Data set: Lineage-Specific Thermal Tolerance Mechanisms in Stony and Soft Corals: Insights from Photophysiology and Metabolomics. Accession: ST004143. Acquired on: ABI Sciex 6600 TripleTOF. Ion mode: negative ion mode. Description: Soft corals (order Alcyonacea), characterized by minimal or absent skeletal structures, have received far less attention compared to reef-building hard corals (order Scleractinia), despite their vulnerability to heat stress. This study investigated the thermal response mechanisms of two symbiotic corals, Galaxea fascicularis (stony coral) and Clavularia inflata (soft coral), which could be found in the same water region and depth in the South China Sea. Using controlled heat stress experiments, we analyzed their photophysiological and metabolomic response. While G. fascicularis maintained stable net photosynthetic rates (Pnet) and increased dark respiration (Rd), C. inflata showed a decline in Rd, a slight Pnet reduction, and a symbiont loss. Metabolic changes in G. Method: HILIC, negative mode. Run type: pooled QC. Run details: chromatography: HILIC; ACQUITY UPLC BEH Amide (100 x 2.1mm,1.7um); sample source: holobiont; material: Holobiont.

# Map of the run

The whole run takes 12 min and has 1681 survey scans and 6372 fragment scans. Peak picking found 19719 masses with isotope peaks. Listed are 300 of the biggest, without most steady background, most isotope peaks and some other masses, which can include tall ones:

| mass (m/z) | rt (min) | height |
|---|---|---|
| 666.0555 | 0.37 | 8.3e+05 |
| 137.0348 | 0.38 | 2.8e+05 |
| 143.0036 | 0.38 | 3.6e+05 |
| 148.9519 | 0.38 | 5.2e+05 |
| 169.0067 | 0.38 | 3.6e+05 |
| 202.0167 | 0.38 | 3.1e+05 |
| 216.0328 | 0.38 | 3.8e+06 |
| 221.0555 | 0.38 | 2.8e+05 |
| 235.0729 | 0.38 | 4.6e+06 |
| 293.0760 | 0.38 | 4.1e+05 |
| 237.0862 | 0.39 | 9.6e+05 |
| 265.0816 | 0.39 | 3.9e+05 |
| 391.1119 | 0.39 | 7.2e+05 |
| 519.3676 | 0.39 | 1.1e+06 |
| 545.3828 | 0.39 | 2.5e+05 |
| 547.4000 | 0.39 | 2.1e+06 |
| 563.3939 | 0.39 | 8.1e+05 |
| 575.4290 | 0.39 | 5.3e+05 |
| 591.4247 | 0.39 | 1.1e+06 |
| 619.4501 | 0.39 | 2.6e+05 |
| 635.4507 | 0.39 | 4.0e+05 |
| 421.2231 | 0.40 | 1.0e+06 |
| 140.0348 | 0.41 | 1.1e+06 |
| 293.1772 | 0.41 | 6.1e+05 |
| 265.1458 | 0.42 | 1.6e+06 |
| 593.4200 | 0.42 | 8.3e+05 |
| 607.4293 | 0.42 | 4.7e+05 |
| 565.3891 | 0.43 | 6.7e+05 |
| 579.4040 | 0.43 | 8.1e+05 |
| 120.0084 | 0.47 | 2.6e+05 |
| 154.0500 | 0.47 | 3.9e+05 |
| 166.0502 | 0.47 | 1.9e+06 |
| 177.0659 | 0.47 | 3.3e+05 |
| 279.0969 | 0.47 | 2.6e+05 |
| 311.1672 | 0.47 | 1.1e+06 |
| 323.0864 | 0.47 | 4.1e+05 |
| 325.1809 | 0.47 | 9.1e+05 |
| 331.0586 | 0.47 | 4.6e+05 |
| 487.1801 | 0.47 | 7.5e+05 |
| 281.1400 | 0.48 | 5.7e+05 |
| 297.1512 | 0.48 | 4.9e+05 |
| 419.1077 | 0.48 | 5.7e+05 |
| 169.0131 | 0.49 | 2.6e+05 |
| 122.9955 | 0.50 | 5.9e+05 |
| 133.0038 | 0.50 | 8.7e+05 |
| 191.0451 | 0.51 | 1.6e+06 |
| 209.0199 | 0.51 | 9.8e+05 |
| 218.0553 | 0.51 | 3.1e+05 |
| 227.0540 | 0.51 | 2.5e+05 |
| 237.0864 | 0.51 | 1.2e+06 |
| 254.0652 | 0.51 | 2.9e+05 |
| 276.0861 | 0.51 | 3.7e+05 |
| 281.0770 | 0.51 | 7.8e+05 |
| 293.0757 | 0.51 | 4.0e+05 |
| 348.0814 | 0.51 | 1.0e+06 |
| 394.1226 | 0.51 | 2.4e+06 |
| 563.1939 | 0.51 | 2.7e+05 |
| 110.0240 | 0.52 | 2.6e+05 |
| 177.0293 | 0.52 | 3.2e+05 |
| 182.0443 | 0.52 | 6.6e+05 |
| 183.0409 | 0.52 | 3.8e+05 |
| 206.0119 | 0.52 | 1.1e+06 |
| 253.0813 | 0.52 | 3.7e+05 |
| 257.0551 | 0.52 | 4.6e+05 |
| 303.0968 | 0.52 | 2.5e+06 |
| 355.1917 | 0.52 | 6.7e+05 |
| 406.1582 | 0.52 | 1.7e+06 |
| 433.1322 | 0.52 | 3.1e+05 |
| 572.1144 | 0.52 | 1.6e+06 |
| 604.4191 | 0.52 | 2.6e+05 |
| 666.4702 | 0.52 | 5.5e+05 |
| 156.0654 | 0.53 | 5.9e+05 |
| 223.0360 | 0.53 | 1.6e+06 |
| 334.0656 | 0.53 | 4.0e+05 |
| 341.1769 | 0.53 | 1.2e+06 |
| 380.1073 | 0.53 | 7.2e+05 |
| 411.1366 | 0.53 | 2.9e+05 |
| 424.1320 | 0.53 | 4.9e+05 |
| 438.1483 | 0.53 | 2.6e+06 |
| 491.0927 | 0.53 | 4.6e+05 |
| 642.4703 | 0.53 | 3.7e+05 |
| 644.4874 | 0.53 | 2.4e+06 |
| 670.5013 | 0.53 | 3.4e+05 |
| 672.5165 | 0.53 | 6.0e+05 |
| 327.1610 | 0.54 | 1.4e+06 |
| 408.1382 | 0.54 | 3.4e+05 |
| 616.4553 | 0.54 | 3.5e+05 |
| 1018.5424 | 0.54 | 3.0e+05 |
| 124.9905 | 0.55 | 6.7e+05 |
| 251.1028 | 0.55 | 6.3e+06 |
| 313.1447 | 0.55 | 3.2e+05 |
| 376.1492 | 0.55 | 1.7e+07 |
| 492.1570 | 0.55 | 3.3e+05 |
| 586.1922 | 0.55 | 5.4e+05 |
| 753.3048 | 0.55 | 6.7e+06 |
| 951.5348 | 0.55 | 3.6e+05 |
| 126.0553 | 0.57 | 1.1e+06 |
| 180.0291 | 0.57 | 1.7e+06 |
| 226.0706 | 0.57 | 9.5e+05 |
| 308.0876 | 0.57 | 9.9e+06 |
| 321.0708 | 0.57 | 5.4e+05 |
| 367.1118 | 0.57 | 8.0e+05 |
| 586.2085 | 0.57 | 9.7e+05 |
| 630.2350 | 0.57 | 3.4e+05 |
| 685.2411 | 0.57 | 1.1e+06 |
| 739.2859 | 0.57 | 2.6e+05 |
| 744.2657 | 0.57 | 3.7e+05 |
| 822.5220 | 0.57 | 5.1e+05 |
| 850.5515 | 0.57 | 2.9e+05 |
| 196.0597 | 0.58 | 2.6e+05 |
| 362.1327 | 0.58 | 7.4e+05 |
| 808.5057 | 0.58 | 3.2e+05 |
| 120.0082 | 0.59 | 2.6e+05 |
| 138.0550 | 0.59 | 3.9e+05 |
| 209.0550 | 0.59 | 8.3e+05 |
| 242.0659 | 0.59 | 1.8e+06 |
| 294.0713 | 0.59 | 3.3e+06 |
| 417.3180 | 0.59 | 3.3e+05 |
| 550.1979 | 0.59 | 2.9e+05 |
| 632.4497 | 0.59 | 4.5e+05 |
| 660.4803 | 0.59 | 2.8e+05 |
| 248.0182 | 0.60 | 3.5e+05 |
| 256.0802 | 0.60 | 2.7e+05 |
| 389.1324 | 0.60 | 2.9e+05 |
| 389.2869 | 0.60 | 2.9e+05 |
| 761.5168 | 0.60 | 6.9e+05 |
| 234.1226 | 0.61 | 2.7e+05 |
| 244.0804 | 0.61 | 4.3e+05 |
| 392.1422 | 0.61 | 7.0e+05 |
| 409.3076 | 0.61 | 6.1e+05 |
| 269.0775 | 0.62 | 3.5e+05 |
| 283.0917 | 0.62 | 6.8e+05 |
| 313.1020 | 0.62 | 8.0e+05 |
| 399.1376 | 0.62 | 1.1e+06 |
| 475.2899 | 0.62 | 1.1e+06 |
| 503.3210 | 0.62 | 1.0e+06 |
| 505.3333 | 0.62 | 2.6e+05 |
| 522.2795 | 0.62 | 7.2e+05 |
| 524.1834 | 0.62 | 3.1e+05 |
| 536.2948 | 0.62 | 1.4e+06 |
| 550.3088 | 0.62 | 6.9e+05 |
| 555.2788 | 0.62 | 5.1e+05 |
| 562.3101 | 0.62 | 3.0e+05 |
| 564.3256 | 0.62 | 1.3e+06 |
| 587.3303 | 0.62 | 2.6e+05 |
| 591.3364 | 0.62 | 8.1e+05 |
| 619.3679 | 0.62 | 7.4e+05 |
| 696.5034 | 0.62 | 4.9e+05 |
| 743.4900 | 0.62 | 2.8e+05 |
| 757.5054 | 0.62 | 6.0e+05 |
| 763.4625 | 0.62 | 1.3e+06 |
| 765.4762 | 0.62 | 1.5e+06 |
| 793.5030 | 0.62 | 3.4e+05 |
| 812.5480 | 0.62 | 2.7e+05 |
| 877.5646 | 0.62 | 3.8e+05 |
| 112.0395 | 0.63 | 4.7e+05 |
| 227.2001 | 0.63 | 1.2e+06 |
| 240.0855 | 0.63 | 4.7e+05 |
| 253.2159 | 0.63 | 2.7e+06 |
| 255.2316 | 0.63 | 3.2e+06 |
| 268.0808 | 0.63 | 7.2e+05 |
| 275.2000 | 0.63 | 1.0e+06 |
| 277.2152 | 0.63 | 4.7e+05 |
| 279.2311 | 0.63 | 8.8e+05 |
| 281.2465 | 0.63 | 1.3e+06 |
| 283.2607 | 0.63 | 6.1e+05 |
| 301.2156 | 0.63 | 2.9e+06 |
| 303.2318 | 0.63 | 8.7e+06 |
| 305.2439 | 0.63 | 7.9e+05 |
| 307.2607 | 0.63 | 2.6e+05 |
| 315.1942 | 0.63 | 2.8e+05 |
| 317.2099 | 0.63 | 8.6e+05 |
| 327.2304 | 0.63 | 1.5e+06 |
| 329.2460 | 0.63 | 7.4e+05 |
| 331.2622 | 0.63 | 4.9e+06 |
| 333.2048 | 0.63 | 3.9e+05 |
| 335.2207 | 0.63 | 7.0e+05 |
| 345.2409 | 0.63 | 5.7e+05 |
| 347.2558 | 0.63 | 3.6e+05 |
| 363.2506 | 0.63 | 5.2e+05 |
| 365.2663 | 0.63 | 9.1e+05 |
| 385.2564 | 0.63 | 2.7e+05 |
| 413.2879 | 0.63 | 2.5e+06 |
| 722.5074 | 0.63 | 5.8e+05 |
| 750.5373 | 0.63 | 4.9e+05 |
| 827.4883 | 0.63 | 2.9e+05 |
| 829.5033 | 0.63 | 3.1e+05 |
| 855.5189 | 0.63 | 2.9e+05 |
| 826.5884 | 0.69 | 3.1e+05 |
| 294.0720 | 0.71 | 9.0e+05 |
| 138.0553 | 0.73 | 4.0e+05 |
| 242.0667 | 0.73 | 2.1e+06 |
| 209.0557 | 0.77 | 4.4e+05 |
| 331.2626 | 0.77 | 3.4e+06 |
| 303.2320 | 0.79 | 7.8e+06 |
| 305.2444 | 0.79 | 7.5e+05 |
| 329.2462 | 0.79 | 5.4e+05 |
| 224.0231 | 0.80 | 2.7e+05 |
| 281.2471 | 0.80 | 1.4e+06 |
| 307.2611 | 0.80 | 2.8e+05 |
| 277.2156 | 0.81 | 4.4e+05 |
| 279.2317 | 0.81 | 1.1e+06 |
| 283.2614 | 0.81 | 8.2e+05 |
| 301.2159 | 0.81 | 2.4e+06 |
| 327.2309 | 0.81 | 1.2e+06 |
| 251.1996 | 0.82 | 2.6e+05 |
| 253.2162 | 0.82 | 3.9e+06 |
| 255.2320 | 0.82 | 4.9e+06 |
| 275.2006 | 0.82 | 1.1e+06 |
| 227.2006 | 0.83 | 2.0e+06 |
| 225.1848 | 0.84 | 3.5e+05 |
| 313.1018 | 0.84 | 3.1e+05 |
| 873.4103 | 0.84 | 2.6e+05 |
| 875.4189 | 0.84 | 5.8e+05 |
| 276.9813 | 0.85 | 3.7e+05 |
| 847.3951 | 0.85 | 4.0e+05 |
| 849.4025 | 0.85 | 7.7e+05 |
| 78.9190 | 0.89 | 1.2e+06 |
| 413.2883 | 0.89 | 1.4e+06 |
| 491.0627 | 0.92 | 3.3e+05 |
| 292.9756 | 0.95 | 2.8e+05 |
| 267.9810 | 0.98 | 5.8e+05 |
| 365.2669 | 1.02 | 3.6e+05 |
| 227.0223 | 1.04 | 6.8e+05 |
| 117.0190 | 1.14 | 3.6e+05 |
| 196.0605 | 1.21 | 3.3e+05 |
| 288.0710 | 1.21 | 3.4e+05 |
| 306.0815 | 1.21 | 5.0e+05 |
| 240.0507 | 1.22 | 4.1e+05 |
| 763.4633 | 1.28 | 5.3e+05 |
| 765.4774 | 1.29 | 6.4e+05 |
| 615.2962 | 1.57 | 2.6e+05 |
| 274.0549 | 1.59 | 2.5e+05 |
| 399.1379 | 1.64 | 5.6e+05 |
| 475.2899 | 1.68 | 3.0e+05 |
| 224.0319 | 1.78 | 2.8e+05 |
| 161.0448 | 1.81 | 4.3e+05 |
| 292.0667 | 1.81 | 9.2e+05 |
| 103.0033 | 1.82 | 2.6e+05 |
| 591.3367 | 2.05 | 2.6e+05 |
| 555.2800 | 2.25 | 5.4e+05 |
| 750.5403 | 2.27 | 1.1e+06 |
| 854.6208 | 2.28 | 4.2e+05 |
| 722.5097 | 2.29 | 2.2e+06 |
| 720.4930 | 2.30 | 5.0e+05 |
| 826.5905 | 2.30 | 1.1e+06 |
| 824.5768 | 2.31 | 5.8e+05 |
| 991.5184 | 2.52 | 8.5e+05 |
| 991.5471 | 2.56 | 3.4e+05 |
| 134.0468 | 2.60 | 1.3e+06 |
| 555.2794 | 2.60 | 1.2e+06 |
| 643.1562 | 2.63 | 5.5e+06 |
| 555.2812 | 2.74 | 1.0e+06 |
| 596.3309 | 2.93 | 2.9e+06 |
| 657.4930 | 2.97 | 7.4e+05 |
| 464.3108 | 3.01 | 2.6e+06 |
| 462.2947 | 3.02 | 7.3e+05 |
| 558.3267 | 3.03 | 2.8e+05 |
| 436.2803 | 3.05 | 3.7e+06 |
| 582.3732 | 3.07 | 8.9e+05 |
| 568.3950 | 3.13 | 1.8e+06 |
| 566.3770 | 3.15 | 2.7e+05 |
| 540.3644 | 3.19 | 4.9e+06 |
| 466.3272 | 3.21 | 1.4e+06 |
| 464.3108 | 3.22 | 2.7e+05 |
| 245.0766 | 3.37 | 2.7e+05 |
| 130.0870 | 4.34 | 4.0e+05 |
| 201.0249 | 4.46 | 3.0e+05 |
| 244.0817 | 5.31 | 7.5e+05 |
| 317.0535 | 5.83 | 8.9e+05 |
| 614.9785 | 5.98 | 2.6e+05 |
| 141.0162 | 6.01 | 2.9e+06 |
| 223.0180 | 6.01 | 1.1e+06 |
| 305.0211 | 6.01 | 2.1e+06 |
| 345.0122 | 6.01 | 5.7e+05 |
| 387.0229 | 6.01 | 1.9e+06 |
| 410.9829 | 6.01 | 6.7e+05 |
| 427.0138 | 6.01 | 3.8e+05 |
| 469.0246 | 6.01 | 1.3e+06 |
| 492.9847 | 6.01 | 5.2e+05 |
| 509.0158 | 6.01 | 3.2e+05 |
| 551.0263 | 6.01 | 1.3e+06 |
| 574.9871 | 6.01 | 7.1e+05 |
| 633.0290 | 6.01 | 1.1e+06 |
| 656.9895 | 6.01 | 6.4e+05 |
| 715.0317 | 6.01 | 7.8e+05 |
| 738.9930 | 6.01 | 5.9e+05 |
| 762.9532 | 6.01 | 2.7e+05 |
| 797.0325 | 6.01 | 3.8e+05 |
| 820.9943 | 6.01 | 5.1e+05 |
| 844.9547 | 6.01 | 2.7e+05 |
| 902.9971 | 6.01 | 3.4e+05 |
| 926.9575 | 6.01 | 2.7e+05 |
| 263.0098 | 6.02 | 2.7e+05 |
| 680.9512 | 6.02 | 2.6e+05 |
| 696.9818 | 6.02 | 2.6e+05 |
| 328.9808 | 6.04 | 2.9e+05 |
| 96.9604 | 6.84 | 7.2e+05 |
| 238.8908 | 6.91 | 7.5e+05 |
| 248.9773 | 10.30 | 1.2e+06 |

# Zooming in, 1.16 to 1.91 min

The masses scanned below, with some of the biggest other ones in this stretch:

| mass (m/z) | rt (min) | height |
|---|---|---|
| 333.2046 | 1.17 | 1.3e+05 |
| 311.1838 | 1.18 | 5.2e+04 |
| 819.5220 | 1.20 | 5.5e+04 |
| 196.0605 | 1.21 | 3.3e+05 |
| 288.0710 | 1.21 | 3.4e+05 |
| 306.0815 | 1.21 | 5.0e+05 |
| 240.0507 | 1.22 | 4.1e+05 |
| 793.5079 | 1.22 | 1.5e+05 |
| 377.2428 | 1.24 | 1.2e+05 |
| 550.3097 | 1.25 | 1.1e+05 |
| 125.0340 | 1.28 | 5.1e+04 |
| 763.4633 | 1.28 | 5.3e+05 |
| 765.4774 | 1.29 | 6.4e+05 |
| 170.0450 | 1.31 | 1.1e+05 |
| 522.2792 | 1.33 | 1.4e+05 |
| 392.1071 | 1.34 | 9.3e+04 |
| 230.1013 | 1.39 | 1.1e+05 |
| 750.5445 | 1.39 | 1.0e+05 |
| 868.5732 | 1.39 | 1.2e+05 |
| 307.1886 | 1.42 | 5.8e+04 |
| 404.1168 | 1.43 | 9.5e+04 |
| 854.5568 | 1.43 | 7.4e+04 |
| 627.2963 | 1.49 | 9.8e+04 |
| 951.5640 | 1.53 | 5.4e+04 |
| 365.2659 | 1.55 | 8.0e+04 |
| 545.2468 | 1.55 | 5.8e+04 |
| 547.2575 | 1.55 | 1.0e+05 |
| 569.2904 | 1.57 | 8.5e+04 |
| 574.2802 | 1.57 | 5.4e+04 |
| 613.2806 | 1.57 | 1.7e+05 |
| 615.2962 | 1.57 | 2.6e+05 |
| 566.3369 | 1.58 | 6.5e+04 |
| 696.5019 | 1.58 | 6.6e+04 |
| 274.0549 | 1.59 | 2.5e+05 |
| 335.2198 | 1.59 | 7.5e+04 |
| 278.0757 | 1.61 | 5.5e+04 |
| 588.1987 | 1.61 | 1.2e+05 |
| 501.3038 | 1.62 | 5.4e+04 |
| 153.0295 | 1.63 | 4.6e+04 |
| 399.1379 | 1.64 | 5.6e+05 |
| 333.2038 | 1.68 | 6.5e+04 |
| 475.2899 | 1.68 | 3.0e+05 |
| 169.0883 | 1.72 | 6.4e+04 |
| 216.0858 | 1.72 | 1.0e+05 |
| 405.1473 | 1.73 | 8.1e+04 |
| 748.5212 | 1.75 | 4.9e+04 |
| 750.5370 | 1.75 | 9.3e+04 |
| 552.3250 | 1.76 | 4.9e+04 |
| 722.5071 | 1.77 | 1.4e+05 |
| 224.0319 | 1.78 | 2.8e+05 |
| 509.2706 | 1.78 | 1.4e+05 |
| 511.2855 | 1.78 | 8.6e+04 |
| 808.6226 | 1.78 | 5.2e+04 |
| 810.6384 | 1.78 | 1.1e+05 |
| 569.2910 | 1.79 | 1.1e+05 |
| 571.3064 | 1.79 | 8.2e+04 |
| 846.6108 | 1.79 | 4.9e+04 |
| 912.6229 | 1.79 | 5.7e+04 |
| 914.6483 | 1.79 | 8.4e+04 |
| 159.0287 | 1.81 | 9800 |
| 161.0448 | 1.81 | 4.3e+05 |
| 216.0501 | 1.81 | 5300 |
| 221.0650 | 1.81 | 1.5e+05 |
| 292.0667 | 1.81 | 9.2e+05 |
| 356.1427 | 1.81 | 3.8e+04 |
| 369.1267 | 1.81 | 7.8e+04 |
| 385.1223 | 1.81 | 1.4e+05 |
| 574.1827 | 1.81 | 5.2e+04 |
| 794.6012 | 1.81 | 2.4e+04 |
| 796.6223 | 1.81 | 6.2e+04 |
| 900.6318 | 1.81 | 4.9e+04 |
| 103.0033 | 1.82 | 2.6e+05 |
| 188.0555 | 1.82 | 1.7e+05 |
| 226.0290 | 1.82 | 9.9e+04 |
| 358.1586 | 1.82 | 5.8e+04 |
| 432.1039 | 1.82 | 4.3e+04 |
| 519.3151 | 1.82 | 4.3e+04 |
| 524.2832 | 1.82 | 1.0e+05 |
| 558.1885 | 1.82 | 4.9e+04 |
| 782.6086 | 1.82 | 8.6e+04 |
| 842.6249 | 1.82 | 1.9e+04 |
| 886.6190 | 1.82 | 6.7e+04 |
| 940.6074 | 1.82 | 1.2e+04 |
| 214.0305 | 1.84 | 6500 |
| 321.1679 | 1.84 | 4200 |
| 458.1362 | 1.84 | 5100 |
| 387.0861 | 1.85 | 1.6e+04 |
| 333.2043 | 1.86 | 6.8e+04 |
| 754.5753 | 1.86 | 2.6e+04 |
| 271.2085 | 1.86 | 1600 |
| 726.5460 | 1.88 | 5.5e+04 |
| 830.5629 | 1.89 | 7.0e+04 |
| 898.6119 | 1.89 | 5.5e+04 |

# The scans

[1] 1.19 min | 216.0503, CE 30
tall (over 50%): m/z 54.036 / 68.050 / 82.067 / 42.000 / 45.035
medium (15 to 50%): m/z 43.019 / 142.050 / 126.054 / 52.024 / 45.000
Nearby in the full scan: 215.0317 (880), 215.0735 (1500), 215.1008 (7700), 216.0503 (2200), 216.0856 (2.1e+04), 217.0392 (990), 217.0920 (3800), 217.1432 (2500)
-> Mass differences fit C2H2O3 to 142.050. Ranked ion formulas (unconfirmed): C8H10NO6-, score 0.92. Under C8H10NO6-: fragment formulas: 82.067 C5H8N-, 68.050 C4H6N-, 54.036 C3H4N-. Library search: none. The spectrum may be mixed.

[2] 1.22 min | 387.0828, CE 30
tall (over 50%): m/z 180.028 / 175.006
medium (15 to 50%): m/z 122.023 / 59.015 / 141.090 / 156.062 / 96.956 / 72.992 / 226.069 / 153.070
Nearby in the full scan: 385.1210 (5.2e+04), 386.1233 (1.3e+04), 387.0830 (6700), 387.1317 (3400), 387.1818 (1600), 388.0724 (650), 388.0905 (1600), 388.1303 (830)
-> Low-mass fragments fit 72.992 C2HO3-, 59.015 C2H3O2-. Ranked ion formulas (unconfirmed): C15H19N2O8S-, score 0.13. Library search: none.

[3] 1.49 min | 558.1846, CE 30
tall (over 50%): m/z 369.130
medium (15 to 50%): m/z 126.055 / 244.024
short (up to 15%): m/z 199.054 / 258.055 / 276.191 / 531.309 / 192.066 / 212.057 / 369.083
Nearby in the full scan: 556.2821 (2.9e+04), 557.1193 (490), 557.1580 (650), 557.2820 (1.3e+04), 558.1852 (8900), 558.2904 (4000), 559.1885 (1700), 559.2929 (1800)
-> Ranked ion formulas (unconfirmed): C24H32NO14-, score 0.30. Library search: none.

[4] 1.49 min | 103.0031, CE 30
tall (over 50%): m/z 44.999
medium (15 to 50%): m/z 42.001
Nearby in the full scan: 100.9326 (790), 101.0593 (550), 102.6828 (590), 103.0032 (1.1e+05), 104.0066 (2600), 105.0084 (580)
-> Ion formula probably C3H3O4-.

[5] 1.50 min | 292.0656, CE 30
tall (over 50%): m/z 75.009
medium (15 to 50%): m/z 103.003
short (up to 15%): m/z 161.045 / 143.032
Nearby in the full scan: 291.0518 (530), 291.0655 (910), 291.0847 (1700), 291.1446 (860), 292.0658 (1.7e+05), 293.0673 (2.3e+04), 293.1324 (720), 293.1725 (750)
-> Ranked ion formulas (unconfirmed): C10H14NO9-, score 0.88. If right, neutral C10H15NO9, [M-H]-. Under C10H14NO9-: fragments: 103.003 C3H3O4-, 75.009 C2H3O3-. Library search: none.

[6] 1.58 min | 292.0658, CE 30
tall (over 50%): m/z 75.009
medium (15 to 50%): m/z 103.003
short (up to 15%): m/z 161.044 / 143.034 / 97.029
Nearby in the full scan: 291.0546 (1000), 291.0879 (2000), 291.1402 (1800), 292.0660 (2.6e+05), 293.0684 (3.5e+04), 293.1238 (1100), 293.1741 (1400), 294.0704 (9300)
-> Ranked ion formulas (unconfirmed): C10H14NO9-, score 0.79. If right, neutral C10H15NO9, [M-H]-. Under C10H14NO9-: assigned product ions: 161.044 C6H9O5-, 143.034 C6H7O4-, 103.003 C3H3O4-, 75.009 C2H3O3-. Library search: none.

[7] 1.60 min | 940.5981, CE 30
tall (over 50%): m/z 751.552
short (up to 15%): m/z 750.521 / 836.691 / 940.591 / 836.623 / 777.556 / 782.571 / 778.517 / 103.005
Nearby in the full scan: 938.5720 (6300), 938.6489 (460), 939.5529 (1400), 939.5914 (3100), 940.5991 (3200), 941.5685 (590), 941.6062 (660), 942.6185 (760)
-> Ion formula probably C48H86F3NO11P-. Another ion of the same compound would help confirm this.

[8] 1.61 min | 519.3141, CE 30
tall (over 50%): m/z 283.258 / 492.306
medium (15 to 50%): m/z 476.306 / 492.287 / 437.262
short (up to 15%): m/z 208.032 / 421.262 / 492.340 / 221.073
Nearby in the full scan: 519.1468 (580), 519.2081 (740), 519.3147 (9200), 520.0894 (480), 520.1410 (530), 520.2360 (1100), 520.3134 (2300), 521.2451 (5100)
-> Mass differences fit HCN to 492.306, HNCO to 476.306. Formula: undetermined. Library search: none.

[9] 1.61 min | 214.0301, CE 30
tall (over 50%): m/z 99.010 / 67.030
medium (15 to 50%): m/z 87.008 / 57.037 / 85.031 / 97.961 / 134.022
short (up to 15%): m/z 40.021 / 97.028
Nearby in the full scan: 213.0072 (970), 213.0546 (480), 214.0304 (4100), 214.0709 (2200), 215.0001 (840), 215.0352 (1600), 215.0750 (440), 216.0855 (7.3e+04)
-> Low-mass fragments fit 99.010 C4H3O3-, 87.008 C3H3O3-, 85.031 C4H5O2-, 67.030 C3H3N2-, 40.021 C2H2N-. Formula: undetermined. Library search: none.

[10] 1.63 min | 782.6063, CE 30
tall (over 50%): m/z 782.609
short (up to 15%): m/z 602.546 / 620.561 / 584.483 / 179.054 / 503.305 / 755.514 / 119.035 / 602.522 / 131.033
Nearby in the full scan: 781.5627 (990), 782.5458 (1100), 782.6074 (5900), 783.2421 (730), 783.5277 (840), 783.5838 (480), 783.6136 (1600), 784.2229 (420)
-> Mass differences fit C6H10O5 to 620.561, C6H12O6 to 602.546. Fragment formulas: 620.561 C39H74NO4-, 602.546 C39H72NO3-. C45H84NO9-; most likely C45H85NO9 as [M-H]-. No structure assigned. Class: Sphingolipids.

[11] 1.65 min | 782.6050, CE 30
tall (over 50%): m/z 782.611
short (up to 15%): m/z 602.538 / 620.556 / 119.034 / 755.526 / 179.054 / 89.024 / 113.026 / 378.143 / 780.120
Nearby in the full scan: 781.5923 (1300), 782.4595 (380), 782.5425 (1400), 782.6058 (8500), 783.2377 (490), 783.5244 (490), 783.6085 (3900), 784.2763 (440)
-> Mass differences fit C6H10O5 to 620.556, C6H12O6 to 602.538. Probably HexCer 39:2;O3, C45H85NO9, as [M-H]-. A better scan would help confirm this.

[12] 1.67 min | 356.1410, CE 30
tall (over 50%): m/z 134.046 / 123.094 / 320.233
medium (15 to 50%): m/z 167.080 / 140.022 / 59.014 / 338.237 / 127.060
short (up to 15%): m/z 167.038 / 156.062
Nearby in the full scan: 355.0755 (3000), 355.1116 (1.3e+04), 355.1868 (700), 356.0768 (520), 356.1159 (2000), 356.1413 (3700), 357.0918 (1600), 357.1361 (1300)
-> Low-mass fragments fit 123.094 C7H11N2-, 59.014 C2H3O2-. Formula: undetermined. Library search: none.

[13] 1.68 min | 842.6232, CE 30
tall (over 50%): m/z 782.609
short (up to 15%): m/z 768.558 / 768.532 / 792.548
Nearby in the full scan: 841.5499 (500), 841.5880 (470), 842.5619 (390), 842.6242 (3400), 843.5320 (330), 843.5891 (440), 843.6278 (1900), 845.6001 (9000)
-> Appears at about the same time as scan 11, and the two masses fit one molecule, C45H85NO9, as [M-H]- there and [M+CH3COO]- here. The ion is then C47H88NO11-.

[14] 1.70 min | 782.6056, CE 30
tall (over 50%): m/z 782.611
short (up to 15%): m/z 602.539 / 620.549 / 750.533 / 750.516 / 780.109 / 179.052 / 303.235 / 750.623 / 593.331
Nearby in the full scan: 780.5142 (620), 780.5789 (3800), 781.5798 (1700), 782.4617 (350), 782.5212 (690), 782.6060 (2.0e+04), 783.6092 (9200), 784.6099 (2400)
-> Mass differences fit C6H10O5 to 620.549, C6H12O6 to 602.539. [M-H]- of HexCer 39:2;O3, C45H85NO9. A better scan would help confirm this.

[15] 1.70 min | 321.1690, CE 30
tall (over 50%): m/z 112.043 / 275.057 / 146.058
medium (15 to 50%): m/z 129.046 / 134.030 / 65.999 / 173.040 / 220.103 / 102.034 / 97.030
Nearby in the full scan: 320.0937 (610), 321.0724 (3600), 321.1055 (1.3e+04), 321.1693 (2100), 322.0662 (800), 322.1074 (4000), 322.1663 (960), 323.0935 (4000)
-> Ion formula probably C18H25O5-. Another ion of the same compound would help confirm this. Some main peaks are unassigned, so the spectrum may be mixed. The spectrum may be mixed.

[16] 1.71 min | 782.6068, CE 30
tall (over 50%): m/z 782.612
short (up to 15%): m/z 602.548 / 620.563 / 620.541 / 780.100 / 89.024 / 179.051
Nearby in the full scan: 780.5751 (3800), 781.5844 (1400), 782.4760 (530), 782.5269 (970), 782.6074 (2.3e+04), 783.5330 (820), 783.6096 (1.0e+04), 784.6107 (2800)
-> Assigned ions: 620.563 C39H74NO4-, 602.548 C39H72NO3-, 179.051 C13H7O-, 89.024 C3H5O3-. [M-H]- of HexCer 39:2;O3, C45H85NO9.

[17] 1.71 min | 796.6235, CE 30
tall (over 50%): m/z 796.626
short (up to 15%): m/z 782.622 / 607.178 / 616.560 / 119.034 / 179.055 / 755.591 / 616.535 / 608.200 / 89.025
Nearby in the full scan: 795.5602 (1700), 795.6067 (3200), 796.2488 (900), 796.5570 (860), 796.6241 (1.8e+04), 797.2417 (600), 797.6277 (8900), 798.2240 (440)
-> Assigned ions: 782.622 C45H84NO9-, 119.034 C4H7O4-. C46H86NO9-; most likely C46H87NO9 as [M-H]-. No structure assigned. Class: Sphingolipids.

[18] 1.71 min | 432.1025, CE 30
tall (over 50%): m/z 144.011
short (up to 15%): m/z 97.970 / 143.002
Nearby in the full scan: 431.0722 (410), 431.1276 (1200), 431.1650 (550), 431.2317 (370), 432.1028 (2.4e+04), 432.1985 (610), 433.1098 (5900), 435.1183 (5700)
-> Ranked ion formulas (unconfirmed): C16H22N3O9S-, score 0.15. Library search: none.

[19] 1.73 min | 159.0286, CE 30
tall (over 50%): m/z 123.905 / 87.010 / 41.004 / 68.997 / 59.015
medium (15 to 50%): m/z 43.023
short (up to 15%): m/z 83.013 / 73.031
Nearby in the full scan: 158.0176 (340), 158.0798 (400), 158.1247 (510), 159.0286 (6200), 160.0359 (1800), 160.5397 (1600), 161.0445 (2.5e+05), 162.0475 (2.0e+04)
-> Ion formula probably C6H7O5-.

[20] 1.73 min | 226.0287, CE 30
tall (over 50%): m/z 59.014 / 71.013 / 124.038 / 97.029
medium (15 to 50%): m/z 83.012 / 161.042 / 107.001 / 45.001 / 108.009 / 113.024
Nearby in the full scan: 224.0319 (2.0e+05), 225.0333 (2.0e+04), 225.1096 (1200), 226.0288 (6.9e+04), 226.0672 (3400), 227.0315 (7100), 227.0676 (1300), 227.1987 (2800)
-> Ion formula probably C7H11ClNO5-. The selected precursor is its M+2 isotope peak.

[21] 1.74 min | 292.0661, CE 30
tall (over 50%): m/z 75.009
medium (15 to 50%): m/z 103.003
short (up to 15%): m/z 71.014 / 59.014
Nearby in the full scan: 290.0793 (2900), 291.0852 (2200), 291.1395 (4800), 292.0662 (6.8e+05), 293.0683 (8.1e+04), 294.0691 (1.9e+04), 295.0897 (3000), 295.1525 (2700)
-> Ranked ion formulas (unconfirmed): C10H14NO9-, score 0.85. If right, neutral C10H15NO9, [M-H]-. Under C10H14NO9-: assigned ions: 103.003 C3H3O4-, 75.009 C2H3O3-, 71.014 C3H3O2-. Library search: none.

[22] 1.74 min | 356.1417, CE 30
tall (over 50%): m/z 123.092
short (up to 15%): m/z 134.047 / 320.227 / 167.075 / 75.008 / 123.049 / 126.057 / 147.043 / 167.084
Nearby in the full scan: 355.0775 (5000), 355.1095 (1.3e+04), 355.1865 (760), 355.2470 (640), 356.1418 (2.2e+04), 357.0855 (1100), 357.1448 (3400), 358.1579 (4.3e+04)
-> Low-mass fragments fit 75.008 C2H3O3-. Ranked ion formulas (unconfirmed): C19H22N3O2S-, score 0.45. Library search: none.

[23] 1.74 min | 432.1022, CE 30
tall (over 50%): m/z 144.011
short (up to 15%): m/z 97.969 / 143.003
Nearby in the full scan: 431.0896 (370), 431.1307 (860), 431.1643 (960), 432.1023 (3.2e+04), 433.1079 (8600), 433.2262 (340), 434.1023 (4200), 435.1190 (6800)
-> Ranked ion formulas (unconfirmed): C23H18N3O4S-, score 0.18. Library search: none.

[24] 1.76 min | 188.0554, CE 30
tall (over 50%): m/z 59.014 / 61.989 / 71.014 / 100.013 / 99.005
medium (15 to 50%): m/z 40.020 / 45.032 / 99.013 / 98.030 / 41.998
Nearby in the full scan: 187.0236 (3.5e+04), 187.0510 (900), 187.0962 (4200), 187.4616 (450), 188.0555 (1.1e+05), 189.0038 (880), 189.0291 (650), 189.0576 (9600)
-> Assigned product ions: 71.014 C3H3O2-, 59.014 C2H3O2-, 40.020 C2H2N-. Ion formula C7H10NO5-; adduct and structure open.

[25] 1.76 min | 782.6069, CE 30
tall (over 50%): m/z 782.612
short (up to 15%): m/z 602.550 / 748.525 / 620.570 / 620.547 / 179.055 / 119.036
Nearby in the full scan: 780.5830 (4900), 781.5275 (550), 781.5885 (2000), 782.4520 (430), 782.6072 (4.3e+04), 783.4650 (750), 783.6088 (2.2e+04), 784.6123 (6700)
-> Assigned ions: 620.570 C43H74NO-, 602.550 C39H72NO3-. [M-H]- of HexCer 39:2;O3, C45H85NO9.

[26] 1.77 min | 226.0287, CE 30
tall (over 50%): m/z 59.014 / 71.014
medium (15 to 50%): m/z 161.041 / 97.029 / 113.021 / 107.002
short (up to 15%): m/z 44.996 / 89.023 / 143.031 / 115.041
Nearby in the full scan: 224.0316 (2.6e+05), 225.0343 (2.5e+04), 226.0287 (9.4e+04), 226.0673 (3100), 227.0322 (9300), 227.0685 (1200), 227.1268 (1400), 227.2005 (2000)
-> Ion formula probably C7H11ClNO5-. The selected precursor is its M+2 isotope peak.

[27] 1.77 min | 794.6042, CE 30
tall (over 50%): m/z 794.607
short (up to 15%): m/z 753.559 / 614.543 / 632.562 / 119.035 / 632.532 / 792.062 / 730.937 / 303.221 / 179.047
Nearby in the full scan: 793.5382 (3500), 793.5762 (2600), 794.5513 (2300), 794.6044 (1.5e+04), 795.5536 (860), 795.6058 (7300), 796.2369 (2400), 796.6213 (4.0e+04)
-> Mass differences fit C6H12O6 to 614.543. Ion formula probably C46H84NO9-. A better scan would help confirm this.

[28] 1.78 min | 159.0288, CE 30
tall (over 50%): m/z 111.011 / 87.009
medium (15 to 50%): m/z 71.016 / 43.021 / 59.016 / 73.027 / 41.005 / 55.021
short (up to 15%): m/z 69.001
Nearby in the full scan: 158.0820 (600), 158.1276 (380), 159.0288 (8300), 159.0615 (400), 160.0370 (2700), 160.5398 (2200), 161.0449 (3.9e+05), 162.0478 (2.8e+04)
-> Fragments: 87.009 C3H3O3-, 41.005 C2HO-. Ion formula probably C6H7O5-. Some main peaks are unassigned, so the spectrum may be mixed.

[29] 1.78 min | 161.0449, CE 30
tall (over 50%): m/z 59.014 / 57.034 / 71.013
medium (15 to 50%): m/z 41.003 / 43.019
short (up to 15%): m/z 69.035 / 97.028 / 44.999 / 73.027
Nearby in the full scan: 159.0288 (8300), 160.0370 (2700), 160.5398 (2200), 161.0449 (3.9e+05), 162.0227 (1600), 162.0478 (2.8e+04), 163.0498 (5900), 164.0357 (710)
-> Fragment formulas: 71.013 C3H3O2-, 69.035 C4H5O-, 59.014 C2H3O2-, 57.034 C3H5O-, 43.019 C2H3O-, 41.003 C2HO-. Level 3: related to the [M-H]- ion of 2,3,4,5-tetrahydroxy-6-oxohexanoic acid, O=CC(O)C(O)C(O)C(O)C(=O)O, with -O2 (-31.9898 Da). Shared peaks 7, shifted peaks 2. Formula C6H10O5, [M-H]-. Suggests two oxygens fewer. The link is tentative.

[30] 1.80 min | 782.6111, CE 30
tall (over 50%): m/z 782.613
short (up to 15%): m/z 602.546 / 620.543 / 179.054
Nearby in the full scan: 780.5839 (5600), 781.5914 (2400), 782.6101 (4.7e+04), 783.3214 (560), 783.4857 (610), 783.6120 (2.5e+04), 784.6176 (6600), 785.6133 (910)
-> Mass differences fit C6H12O6 to 602.546. C45H84NO9-; most likely C45H85NO9 as [M-H]-. No structure assigned. Class: Sphingolipids. A better scan would help confirm this.

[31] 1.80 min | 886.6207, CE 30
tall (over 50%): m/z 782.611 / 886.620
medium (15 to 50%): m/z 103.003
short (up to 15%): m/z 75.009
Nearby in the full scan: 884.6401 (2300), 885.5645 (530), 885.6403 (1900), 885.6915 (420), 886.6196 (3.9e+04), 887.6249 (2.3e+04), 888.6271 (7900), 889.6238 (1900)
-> Ion formula probably C48H89NO11P-. Another ion of the same compound would help confirm this.

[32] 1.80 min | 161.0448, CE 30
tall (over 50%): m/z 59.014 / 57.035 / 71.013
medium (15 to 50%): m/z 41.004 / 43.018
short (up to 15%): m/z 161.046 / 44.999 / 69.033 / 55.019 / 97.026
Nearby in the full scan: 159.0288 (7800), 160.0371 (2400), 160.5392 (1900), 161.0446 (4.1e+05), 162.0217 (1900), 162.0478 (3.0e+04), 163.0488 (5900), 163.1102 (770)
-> Peaks explained: 71.013 C3H3O2-, 59.014 C2H3O2-, 57.035 C3H5O-. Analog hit: 2,3,4,5-tetrahydroxy-6-oxohexanoic acid | O=CC(O)C(O)C(O)C(O)C(=O)O | [M-H]- | delta -31.9898 | -O2. (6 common, 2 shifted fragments) Formula C6H10O5, [M-H]-. Most simply two oxygens fewer, position undetermined. The scaffold is a hypothesis.

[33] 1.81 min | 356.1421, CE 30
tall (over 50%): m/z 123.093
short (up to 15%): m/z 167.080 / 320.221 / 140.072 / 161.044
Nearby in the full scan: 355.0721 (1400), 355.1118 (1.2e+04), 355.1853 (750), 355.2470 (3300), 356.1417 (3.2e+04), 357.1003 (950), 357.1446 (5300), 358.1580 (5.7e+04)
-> Ranked ion formulas (unconfirmed): C15H22N3O7-, score 0.10. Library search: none.

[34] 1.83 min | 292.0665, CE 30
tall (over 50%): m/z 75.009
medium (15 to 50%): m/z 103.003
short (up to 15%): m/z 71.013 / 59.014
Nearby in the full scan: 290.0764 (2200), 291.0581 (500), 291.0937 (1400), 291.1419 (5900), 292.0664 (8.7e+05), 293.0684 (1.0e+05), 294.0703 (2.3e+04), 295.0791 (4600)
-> Ranked ion formulas (unconfirmed): C10H14NO9-, score 0.83. If right, neutral C10H15NO9, [M-H]-. Under C10H14NO9-: fragment formulas: 103.003 C3H3O4-, 75.009 C2H3O3-, 71.013 C3H3O2-. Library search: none.

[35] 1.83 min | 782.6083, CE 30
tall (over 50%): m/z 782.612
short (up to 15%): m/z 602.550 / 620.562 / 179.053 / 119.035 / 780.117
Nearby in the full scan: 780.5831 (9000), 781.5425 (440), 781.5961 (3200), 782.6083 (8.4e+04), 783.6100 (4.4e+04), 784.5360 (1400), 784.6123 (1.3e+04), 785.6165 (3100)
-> Peaks explained: 620.562 C39H74NO4-, 602.550 C39H72NO3-, 119.035 C4H7O4-. Ion formula C45H84NO9-; adduct and structure open. Class: Sphingolipids.

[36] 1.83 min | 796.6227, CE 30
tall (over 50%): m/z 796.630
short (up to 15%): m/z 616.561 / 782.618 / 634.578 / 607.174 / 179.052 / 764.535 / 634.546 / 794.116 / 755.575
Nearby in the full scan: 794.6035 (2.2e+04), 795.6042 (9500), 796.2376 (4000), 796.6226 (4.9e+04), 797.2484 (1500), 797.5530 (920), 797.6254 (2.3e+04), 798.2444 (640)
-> C46H86NO9-; most likely C46H87NO9 as [M-H]-. No structure assigned. Class: Sphingolipids.

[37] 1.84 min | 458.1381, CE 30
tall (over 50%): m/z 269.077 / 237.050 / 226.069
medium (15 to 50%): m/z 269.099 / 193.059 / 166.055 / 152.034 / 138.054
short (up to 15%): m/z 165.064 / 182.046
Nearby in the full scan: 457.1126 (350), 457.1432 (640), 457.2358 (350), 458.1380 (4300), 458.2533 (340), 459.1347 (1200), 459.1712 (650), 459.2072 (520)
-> Ranked ion formulas (unconfirmed): C22H24N3O6S-, score 0.30; C23H25NO7P-, score 0.09. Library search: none.

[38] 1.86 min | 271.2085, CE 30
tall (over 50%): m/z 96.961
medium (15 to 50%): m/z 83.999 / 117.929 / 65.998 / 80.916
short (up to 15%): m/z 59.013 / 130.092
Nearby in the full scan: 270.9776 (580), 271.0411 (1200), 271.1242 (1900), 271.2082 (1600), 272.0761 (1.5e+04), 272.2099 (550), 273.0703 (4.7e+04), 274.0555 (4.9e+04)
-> Ion formula probably C19H27O-. May be an in-source fragment. Some main peaks are unassigned, so the spectrum may be mixed. The spectrum may be mixed.

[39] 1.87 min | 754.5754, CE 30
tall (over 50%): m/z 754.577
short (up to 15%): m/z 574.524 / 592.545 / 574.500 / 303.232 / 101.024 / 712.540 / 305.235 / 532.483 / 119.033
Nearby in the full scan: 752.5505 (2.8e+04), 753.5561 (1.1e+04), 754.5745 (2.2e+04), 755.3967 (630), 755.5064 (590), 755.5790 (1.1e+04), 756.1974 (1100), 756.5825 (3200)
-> Probably HexCer 37:2;O3, C43H81NO9, as [M-H]-. A better scan would help confirm this.

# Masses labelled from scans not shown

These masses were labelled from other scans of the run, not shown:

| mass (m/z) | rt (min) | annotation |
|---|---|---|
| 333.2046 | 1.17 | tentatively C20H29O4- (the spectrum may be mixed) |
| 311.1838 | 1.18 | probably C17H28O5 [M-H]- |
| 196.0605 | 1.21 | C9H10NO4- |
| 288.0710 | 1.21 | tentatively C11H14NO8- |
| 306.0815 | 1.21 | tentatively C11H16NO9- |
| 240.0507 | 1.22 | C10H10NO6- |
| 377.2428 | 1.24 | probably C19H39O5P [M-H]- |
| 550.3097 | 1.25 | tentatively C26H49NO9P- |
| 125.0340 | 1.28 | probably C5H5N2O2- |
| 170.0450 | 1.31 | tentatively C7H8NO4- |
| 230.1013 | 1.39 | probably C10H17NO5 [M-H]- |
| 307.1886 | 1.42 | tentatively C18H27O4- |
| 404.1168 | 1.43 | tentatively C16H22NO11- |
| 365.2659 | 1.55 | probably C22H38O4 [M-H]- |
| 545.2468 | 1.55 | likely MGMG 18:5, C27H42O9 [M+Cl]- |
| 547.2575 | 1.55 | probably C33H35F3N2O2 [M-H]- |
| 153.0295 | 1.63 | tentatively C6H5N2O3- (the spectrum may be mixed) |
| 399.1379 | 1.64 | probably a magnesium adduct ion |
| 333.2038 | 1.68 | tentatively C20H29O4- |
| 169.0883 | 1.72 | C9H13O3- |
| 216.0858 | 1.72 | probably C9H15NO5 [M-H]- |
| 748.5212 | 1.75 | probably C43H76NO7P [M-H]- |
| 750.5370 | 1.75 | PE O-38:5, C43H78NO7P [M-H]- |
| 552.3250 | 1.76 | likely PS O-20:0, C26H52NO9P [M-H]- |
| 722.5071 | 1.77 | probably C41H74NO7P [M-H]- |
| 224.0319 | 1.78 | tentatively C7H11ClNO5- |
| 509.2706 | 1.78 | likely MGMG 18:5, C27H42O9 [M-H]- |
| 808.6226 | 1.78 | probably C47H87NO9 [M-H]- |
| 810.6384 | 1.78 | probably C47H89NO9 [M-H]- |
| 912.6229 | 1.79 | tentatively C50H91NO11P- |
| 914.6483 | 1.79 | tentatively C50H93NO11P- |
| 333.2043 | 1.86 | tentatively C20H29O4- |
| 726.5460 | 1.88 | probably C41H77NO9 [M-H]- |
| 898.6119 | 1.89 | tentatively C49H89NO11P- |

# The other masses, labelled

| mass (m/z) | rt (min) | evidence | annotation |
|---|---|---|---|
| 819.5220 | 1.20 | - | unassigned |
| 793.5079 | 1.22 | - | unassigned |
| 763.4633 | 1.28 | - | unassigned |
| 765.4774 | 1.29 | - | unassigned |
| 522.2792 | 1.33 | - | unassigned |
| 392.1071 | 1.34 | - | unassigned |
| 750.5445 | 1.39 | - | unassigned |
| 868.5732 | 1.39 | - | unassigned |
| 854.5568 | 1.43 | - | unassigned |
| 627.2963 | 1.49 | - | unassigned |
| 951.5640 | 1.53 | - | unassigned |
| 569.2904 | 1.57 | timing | probably [M+CH3COO]- of the molecule that gives 545.2468 (likely MGMG 18:5) |
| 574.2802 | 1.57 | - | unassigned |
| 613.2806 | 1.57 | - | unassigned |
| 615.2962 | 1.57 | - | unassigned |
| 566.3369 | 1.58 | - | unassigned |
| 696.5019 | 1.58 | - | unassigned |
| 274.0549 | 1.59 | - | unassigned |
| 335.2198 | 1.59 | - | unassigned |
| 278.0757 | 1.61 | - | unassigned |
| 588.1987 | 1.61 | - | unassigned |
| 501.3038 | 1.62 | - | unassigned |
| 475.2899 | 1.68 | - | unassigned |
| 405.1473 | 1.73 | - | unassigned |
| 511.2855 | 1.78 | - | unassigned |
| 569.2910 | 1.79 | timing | probably [M+CH3COO]- of the molecule that gives 509.2706 (likely MGMG 18:5) |
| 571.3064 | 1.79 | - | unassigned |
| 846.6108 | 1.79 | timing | probably [M+Cl]- of the molecule that gives 810.6384 (C47H89NO9) |
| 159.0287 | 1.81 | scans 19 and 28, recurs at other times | tentatively C6H7O5- (perhaps background, or a peak's tail) |
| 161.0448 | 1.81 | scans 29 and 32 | probably C6H10O5 [M-H]- |
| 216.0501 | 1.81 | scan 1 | unassigned |
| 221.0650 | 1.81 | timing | probably [M+CH3COO]- of the molecule that gives 161.0448 (C6H10O5) |
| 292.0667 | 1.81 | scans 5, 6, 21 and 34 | unassigned |
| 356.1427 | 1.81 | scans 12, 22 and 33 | unassigned |
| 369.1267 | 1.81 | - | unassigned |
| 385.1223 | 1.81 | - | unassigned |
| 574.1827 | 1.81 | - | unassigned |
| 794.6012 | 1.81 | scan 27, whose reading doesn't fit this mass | unassigned |
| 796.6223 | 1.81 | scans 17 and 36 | probably C46H87NO9 [M-H]- |
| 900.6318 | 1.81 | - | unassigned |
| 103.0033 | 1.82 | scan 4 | tentatively C3H3O4- |
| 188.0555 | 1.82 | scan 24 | C7H10NO5- |
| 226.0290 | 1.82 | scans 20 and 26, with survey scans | probably an isotope peak of 224.0319 |
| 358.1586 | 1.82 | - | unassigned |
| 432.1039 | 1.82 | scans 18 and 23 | unassigned |
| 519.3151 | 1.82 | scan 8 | unassigned |
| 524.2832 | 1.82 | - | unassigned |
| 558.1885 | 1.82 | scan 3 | unassigned |
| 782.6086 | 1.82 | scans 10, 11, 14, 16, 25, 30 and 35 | likely HexCer 39:2;O3, C45H85NO9 [M-H]- |
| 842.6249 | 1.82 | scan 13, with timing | probably [M+CH3COO]- of the molecule that gives 782.6086 (likely HexCer 39:2;O3) |
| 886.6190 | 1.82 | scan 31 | tentatively C48H89NO11P- |
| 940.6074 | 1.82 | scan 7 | tentatively C48H86F3NO11P- |
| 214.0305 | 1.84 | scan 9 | unassigned |
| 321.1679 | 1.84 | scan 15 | tentatively C18H25O5- (the spectrum may be mixed) |
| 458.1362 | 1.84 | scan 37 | unassigned |
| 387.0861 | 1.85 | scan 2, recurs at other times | unassigned (perhaps background, or a peak's tail) |
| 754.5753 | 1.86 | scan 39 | likely HexCer 37:2;O3, C43H81NO9 [M-H]- |
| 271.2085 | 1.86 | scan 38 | tentatively C19H27O- (the spectrum may be mixed) |
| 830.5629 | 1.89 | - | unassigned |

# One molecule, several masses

- At 1.55 min, 2 masses probably come from one molecule, likely MGMG 18:5 (C27H42O9): 545.2468 [M+Cl]- and 569.2904 [M+CH3COO]-.
- At 1.78 min, 2 masses probably come from one molecule, likely MGMG 18:5 (C27H42O9): 509.2706 [M-H]- and 569.2910 [M+CH3COO]-.
- At 1.78 min, 2 masses probably come from one molecule, C47H89NO9: 810.6384 [M-H]- and 846.6108 [M+Cl]-.
- At 1.81 min, 2 masses probably come from one molecule, C6H10O5: 161.0448 [M-H]- and 221.0650 [M+CH3COO]-.
- At 1.82 min, 2 masses probably come from one molecule, likely HexCer 39:2;O3 (C45H85NO9): 782.6086 [M-H]- and 842.6249 [M+CH3COO]-.